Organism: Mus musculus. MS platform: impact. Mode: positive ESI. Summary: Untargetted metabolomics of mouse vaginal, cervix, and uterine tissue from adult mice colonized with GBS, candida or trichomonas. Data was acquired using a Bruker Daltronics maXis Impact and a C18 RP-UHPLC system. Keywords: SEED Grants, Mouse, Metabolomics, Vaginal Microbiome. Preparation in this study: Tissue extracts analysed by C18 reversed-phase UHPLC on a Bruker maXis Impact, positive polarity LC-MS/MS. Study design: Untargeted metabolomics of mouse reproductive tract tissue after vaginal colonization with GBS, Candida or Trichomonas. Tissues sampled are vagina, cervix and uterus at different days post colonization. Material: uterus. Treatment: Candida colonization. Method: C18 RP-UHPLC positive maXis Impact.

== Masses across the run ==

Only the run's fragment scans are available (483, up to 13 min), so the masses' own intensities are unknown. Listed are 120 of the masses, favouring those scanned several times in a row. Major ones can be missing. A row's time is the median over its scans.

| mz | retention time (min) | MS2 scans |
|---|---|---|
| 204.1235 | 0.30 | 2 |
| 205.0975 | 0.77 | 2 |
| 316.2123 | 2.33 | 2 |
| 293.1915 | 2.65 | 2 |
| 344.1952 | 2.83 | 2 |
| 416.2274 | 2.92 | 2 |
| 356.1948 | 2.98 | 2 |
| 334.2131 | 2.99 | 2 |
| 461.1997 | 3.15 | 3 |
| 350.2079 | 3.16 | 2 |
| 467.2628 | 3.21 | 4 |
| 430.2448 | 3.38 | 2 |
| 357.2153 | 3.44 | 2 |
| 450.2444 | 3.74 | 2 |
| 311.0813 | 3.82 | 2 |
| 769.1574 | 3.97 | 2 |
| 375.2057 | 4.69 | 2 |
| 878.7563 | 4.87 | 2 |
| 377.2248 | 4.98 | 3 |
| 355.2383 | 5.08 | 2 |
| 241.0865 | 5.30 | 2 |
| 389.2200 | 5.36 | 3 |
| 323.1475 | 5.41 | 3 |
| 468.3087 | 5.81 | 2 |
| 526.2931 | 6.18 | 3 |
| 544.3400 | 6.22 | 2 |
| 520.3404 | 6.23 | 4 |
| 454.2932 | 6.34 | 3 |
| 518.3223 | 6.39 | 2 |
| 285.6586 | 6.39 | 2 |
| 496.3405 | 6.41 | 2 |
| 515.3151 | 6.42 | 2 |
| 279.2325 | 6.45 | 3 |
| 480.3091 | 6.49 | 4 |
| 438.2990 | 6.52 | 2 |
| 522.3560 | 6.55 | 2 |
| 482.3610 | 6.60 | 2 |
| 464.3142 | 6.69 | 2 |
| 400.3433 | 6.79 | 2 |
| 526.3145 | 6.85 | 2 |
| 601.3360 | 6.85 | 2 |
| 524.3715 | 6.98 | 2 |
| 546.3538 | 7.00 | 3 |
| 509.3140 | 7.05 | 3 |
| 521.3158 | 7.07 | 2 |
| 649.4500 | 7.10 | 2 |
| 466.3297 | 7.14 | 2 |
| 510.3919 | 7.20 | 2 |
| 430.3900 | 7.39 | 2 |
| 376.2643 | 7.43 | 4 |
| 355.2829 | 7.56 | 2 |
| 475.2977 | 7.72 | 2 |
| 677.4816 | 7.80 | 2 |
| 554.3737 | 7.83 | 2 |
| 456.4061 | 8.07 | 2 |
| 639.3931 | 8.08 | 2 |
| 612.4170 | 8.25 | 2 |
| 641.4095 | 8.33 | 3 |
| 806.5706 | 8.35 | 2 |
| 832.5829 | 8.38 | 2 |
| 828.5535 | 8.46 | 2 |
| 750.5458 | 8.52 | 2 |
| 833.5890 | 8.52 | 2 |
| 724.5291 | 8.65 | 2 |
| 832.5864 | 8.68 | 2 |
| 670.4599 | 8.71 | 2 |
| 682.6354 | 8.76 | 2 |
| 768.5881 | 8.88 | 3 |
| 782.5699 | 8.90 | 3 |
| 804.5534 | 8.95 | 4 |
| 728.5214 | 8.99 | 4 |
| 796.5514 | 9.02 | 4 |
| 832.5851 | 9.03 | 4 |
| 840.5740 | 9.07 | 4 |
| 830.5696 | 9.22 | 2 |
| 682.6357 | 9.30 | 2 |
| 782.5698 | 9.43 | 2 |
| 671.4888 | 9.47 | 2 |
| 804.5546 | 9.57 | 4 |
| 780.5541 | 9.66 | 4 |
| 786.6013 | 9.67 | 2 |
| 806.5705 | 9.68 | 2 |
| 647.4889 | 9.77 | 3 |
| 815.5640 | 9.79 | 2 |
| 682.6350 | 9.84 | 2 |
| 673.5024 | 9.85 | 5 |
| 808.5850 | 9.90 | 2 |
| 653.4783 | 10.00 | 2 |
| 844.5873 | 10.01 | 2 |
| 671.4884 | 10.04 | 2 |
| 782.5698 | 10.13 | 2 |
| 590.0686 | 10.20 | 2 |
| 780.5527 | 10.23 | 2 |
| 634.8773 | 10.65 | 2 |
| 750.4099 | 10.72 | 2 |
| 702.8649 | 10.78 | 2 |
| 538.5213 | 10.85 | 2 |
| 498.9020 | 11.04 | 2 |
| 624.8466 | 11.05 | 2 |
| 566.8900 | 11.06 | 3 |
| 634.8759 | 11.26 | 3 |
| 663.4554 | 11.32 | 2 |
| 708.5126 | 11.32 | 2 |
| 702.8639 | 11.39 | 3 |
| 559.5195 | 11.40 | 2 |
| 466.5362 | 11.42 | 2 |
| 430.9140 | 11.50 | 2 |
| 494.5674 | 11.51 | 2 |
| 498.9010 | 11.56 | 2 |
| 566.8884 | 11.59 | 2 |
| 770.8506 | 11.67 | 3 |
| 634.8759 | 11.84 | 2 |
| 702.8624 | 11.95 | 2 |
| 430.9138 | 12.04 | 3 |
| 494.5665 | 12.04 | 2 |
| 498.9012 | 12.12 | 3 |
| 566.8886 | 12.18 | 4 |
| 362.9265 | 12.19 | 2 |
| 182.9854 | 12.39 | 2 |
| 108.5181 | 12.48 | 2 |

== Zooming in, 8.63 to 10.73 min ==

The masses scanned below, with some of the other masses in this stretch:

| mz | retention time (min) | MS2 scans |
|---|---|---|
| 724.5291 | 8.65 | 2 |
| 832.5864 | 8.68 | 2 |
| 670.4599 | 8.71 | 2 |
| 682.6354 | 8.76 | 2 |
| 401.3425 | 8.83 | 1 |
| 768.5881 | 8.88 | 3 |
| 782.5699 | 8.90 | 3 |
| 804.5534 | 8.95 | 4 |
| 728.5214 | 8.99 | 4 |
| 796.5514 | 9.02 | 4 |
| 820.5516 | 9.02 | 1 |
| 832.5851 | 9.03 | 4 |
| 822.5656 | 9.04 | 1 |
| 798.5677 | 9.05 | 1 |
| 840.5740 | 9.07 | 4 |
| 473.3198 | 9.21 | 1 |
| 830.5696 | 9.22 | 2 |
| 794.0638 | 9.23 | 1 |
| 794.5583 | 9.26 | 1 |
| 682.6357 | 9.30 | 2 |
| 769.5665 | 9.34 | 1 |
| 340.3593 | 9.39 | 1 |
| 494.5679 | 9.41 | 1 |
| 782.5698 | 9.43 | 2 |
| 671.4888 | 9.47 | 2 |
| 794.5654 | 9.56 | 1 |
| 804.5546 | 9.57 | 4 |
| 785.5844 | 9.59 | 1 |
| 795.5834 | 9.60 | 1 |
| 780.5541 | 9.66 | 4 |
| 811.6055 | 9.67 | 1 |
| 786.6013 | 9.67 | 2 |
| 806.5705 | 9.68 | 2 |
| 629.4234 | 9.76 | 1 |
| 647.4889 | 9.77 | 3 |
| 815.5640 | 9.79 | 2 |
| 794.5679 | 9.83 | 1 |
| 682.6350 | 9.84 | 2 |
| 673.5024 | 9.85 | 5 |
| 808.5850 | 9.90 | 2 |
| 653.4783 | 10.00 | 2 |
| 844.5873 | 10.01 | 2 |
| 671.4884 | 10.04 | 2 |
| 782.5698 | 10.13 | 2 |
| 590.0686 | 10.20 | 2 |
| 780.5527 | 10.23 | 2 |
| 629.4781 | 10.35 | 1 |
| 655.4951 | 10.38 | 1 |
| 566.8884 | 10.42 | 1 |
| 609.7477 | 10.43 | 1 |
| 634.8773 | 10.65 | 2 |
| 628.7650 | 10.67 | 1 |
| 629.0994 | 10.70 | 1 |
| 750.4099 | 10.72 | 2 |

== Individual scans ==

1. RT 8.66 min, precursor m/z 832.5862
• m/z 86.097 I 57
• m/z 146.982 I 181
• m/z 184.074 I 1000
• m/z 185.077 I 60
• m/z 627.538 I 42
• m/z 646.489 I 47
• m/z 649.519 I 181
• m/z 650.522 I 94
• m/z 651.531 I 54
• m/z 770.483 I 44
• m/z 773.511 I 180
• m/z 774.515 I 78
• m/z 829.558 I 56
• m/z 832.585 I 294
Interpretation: Tentative composition C46H84NNaO8P+.

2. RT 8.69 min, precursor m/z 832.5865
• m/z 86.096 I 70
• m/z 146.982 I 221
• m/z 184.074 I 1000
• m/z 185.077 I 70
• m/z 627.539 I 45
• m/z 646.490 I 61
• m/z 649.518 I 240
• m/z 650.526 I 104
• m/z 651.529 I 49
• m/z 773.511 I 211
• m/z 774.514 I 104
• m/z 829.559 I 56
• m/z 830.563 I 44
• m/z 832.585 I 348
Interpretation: Tentative composition C46H84NNaO8P+.

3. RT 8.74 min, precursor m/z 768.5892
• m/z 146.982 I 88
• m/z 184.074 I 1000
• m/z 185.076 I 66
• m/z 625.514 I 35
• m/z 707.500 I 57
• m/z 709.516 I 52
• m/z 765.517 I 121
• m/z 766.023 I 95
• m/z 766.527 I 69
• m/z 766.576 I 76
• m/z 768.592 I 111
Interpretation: Probably PC O-36:4, C44H82NO7P, as [M+H]+. A better scan would help confirm this.

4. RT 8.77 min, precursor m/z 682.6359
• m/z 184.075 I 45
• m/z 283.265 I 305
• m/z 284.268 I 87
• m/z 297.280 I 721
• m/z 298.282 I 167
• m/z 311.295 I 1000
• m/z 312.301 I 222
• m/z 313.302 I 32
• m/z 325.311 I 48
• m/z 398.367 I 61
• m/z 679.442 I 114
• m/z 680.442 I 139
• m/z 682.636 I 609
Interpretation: Composition C42H84NO5+; not identified further. A better scan would help confirm this.

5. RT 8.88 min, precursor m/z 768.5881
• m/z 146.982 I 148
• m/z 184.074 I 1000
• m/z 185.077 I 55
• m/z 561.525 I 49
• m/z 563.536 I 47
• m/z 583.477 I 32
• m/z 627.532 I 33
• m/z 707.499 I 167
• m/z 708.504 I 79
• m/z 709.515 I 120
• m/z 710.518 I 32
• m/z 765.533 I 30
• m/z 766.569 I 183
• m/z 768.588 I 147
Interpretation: Probably PC O-36:4, C44H82NO7P, as [M+H]+. A better scan would help confirm this.

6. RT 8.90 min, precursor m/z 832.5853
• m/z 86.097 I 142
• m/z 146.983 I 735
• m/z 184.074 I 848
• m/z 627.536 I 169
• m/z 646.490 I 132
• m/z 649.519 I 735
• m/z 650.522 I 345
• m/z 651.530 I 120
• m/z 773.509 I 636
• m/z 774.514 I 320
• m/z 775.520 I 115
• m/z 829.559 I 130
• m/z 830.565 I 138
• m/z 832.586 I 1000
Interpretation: Tentative composition C46H84NNaO8P+. Likely class: Glycerophospholipids.

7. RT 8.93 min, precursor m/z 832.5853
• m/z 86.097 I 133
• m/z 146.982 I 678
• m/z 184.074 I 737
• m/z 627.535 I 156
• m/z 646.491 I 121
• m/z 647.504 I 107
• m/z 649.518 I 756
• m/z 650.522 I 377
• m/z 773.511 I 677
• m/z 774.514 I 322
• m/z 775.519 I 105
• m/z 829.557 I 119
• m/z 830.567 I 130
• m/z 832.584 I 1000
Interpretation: Tentative composition C46H84NNaO8P+. Likely class: Glycerophospholipids.

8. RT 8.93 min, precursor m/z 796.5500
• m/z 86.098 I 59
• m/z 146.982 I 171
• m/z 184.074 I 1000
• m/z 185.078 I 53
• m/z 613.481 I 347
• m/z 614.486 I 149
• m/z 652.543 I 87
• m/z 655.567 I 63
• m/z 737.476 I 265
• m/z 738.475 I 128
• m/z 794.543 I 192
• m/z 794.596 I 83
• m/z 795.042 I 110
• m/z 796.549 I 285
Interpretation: Tentative composition C42H80NNaO9P+.

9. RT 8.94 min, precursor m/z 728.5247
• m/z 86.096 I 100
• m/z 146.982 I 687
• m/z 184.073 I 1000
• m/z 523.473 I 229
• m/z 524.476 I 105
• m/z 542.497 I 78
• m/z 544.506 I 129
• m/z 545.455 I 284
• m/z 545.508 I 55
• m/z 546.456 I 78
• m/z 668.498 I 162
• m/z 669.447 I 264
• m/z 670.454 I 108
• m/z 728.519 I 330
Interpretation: Tentative composition C38H76NNaO8P+.

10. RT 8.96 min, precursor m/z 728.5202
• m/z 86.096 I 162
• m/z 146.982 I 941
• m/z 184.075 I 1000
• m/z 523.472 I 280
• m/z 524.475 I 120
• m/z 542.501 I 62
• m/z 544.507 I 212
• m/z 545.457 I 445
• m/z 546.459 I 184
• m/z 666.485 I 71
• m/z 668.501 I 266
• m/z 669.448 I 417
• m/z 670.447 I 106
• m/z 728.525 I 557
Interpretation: Tentative composition C38H76NNaO8P+.

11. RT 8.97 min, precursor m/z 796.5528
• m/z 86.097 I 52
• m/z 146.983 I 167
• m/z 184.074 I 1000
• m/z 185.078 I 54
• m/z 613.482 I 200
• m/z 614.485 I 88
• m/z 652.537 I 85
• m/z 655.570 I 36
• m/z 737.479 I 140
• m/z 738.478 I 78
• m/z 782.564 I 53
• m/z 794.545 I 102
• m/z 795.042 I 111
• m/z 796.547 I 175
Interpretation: Tentative composition C42H80NNaO9P+.

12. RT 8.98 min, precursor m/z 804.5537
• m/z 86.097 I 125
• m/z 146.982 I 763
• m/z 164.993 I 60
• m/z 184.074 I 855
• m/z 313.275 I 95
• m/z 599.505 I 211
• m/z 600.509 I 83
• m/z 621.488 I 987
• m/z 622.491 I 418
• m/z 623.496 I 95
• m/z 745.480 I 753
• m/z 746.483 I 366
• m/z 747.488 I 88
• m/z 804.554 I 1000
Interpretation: A weak lead: PC 36:4, C44H80NO8P, [M+Na]+.

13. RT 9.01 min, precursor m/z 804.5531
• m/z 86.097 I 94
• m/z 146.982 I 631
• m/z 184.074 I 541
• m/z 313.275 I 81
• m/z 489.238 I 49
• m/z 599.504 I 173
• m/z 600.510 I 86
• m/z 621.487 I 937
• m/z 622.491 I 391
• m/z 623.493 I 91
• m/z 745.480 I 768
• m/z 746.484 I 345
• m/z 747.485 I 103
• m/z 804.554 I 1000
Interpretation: A weak lead: PC 36:4, C44H80NO8P, [M+Na]+.

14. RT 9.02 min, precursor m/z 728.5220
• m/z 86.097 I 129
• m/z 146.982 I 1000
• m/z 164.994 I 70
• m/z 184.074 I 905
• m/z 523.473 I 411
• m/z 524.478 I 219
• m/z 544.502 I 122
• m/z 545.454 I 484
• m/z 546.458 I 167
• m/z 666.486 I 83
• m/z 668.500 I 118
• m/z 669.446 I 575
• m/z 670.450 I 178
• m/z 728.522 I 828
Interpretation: Tentative composition C38H76NNaO8P+.

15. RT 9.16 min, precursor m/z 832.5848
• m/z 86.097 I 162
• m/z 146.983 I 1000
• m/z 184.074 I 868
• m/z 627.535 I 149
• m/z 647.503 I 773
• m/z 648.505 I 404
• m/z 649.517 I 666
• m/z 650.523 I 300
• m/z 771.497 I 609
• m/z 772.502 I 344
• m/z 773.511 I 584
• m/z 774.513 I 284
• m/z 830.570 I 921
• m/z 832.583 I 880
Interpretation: Tentative composition C48H83NO8P+. A better scan would help confirm this.

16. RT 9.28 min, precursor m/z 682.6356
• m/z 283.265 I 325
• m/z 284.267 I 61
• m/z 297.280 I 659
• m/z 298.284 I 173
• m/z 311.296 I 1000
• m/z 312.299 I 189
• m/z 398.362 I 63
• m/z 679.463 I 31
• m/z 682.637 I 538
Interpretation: Tentative composition C42H84NO5+.

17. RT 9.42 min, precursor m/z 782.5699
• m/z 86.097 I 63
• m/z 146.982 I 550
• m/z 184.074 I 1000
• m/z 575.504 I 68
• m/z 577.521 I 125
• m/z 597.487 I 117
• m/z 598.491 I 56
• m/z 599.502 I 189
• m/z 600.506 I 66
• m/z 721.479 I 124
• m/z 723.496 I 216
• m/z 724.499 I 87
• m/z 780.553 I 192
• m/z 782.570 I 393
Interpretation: Tentative composition C44H81NO8P+.

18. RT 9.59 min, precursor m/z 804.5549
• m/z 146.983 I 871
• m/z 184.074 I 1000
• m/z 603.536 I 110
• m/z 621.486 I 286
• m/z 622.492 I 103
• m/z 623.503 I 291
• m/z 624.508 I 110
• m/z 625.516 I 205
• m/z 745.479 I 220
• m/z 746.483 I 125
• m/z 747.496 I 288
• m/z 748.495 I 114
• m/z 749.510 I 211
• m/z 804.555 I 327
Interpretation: Ion C46H79NO8P+, likely [M+H]+ of C46H78NO8P; structure open. Likely class: Glycerophospholipids. A better scan would help confirm this.

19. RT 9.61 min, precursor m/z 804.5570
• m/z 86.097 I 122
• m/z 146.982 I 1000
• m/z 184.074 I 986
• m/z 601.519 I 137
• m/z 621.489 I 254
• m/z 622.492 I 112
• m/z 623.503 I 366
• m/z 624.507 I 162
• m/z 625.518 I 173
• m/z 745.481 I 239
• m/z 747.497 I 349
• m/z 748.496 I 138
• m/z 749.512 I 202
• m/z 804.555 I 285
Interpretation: Tentative composition C46H79NO8P+. Likely class: Glycerophospholipids. A better scan would help confirm this.

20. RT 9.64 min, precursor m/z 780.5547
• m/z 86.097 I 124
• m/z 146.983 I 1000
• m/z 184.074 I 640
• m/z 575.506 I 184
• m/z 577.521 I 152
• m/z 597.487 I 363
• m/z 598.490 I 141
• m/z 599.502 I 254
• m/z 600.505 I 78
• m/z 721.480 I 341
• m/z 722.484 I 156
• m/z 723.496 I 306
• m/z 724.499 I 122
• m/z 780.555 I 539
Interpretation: A weak lead: PC 34:2, C42H80NO8P, [M+Na]+.

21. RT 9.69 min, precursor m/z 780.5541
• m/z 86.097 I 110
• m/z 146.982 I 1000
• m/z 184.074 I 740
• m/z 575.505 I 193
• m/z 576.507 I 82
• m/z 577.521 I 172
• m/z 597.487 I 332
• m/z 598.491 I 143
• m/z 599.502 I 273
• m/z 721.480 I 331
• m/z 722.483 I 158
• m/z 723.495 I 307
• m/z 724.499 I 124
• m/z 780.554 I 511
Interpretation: A weak lead: PC 34:2, C42H80NO8P, [M+Na]+.

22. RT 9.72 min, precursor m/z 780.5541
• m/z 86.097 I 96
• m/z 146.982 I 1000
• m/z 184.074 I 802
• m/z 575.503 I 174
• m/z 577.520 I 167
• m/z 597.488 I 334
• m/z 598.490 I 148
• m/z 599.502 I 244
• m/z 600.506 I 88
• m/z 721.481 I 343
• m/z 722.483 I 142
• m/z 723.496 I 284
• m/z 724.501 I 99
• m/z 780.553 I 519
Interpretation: A weak lead: PC 34:2, C42H80NO8P, [M+Na]+.

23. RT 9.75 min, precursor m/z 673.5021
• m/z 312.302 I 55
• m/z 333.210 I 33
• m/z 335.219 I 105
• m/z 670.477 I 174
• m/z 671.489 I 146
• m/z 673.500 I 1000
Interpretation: Tentative composition C39H70NaO7+. A better scan would help confirm this.

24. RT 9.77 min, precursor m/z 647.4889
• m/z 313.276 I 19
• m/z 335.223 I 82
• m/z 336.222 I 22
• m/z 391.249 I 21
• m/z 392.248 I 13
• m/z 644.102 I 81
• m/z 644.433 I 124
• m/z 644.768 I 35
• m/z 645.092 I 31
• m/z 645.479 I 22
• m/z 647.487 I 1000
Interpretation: Tentative composition C37H68NaO7+. A better scan would help confirm this.

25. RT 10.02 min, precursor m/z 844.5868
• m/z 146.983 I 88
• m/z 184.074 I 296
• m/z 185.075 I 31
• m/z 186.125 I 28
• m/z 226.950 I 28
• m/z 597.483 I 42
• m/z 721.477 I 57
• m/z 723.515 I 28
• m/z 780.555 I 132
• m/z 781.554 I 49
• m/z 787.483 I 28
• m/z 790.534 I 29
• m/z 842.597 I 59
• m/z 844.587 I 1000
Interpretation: Tentative composition C47H84NNaO8P+.

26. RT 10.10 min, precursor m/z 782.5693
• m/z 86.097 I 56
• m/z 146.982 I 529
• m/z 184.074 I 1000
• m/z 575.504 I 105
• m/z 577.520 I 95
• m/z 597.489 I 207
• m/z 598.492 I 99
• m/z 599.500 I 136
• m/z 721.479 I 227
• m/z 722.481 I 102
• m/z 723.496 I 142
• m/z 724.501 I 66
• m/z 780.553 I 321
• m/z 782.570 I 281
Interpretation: Tentative composition C42H82NNaO8P+. Likely class: Glycerophospholipids.

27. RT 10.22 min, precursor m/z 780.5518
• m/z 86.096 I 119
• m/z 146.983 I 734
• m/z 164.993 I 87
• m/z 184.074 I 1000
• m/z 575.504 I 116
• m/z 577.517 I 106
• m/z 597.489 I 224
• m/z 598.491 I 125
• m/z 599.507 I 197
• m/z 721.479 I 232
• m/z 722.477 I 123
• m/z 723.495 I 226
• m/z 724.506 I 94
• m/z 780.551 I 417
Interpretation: Tentative composition C42H80NNaO8P+. Likely class: Glycerophospholipids.

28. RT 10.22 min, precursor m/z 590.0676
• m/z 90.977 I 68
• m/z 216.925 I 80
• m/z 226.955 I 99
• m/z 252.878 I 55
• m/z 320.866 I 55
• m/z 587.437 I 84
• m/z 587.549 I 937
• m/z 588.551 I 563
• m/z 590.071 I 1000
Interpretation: Likely inorganic or metal-containing ion. A better scan would help confirm this.

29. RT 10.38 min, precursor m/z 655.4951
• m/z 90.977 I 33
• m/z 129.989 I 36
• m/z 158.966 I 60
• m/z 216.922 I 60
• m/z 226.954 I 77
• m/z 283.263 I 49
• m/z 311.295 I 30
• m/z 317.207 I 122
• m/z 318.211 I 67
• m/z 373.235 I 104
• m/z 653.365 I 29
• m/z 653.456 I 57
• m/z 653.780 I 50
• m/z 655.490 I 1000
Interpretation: Tentative composition C39H68NaO6+.

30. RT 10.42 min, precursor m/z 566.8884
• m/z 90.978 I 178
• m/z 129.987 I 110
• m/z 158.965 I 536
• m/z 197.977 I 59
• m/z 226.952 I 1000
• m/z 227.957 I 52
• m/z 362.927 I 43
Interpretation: Likely salt cluster ion.

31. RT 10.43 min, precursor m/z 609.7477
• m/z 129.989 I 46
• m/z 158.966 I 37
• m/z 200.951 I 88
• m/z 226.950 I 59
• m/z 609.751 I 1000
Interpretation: Likely inorganic or metal-containing ion.

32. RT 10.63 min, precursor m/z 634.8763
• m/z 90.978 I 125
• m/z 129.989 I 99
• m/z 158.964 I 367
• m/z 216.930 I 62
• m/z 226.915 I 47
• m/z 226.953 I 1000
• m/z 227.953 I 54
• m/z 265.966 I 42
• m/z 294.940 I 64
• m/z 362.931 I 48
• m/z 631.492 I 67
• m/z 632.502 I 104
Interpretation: Likely salt cluster ion.

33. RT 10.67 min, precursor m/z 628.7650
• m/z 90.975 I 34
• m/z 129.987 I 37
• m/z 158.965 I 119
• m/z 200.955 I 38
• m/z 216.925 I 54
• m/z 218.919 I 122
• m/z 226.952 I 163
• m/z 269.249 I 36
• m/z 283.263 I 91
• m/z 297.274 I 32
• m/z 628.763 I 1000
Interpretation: Likely inorganic or metal-containing ion.

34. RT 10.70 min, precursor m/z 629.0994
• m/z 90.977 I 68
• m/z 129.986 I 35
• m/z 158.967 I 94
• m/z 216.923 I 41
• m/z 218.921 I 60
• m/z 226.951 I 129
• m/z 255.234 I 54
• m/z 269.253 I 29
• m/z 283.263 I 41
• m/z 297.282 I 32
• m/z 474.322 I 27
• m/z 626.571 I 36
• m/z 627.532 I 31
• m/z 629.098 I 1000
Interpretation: Likely inorganic or metal-containing ion.

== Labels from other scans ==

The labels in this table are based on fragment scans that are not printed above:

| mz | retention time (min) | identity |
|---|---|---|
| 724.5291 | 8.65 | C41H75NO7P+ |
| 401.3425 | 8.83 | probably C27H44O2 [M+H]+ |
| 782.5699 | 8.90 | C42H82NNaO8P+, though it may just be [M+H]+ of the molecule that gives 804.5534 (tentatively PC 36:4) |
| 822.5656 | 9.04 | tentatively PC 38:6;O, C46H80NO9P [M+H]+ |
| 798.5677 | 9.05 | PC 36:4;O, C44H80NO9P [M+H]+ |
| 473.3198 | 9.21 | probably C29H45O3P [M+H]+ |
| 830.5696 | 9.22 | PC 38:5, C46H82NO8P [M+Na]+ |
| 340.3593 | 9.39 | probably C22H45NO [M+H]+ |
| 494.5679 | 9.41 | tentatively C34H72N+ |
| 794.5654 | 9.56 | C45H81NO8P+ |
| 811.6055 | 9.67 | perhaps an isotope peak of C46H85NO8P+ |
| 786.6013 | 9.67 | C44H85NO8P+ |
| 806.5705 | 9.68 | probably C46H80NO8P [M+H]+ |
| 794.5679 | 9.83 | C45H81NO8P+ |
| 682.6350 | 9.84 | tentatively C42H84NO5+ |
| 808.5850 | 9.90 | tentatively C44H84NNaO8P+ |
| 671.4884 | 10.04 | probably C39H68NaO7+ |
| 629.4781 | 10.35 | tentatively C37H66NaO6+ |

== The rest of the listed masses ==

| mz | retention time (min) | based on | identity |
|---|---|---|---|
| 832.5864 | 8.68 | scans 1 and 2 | tentatively C46H84NNaO8P+ |
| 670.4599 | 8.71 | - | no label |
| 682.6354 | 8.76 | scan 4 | probably C42H84NO5+ |
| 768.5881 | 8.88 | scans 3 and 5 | likely PC O-36:4, C44H82NO7P [M+H]+ |
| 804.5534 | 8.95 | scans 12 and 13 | tentatively PC 36:4, C44H80NO8P [M+Na]+ |
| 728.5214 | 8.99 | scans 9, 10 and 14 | tentatively C38H76NNaO8P+ |
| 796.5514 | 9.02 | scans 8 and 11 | tentatively C42H80NNaO9P+ |
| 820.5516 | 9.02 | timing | probably [M+Na]+ of the molecule that gives 798.5677 (PC 36:4;O) |
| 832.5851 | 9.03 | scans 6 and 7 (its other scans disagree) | tentatively C46H84NNaO8P+ |
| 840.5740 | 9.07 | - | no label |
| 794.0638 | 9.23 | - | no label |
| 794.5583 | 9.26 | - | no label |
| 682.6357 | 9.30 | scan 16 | tentatively C42H84NO5+ |
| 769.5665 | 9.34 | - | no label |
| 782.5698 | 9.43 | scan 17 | tentatively C44H81NO8P+ |
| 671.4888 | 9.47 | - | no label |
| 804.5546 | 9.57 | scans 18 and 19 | probably C46H78NO8P [M+H]+ |
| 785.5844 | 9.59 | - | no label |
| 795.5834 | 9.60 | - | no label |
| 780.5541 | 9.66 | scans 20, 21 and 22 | tentatively PC 34:2, C42H80NO8P [M+Na]+ |
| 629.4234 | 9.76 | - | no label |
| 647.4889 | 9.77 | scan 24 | tentatively C37H68NaO7+ |
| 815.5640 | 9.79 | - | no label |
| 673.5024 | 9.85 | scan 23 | tentatively C39H70NaO7+ |
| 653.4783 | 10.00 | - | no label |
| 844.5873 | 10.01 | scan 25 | tentatively C47H84NNaO8P+ |
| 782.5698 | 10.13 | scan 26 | tentatively C42H82NNaO8P+ |
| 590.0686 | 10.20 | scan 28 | probably an inorganic or metal-containing ion |
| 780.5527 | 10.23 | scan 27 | tentatively C42H80NNaO8P+ |
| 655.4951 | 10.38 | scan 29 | tentatively C39H68NaO6+ |
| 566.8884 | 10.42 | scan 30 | probably a salt cluster ion |
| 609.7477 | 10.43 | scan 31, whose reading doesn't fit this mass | no label |
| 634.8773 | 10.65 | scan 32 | probably a salt cluster ion |
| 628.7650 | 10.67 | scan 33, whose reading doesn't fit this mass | no label |
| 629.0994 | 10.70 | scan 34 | probably an inorganic or metal-containing ion |
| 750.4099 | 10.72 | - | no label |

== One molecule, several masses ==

- At 9.05 min, 2 masses probably come from one molecule, PC 36:4;O (C44H80NO9P): 798.5677 [M+H]+ and 820.5516 [M+Na]+.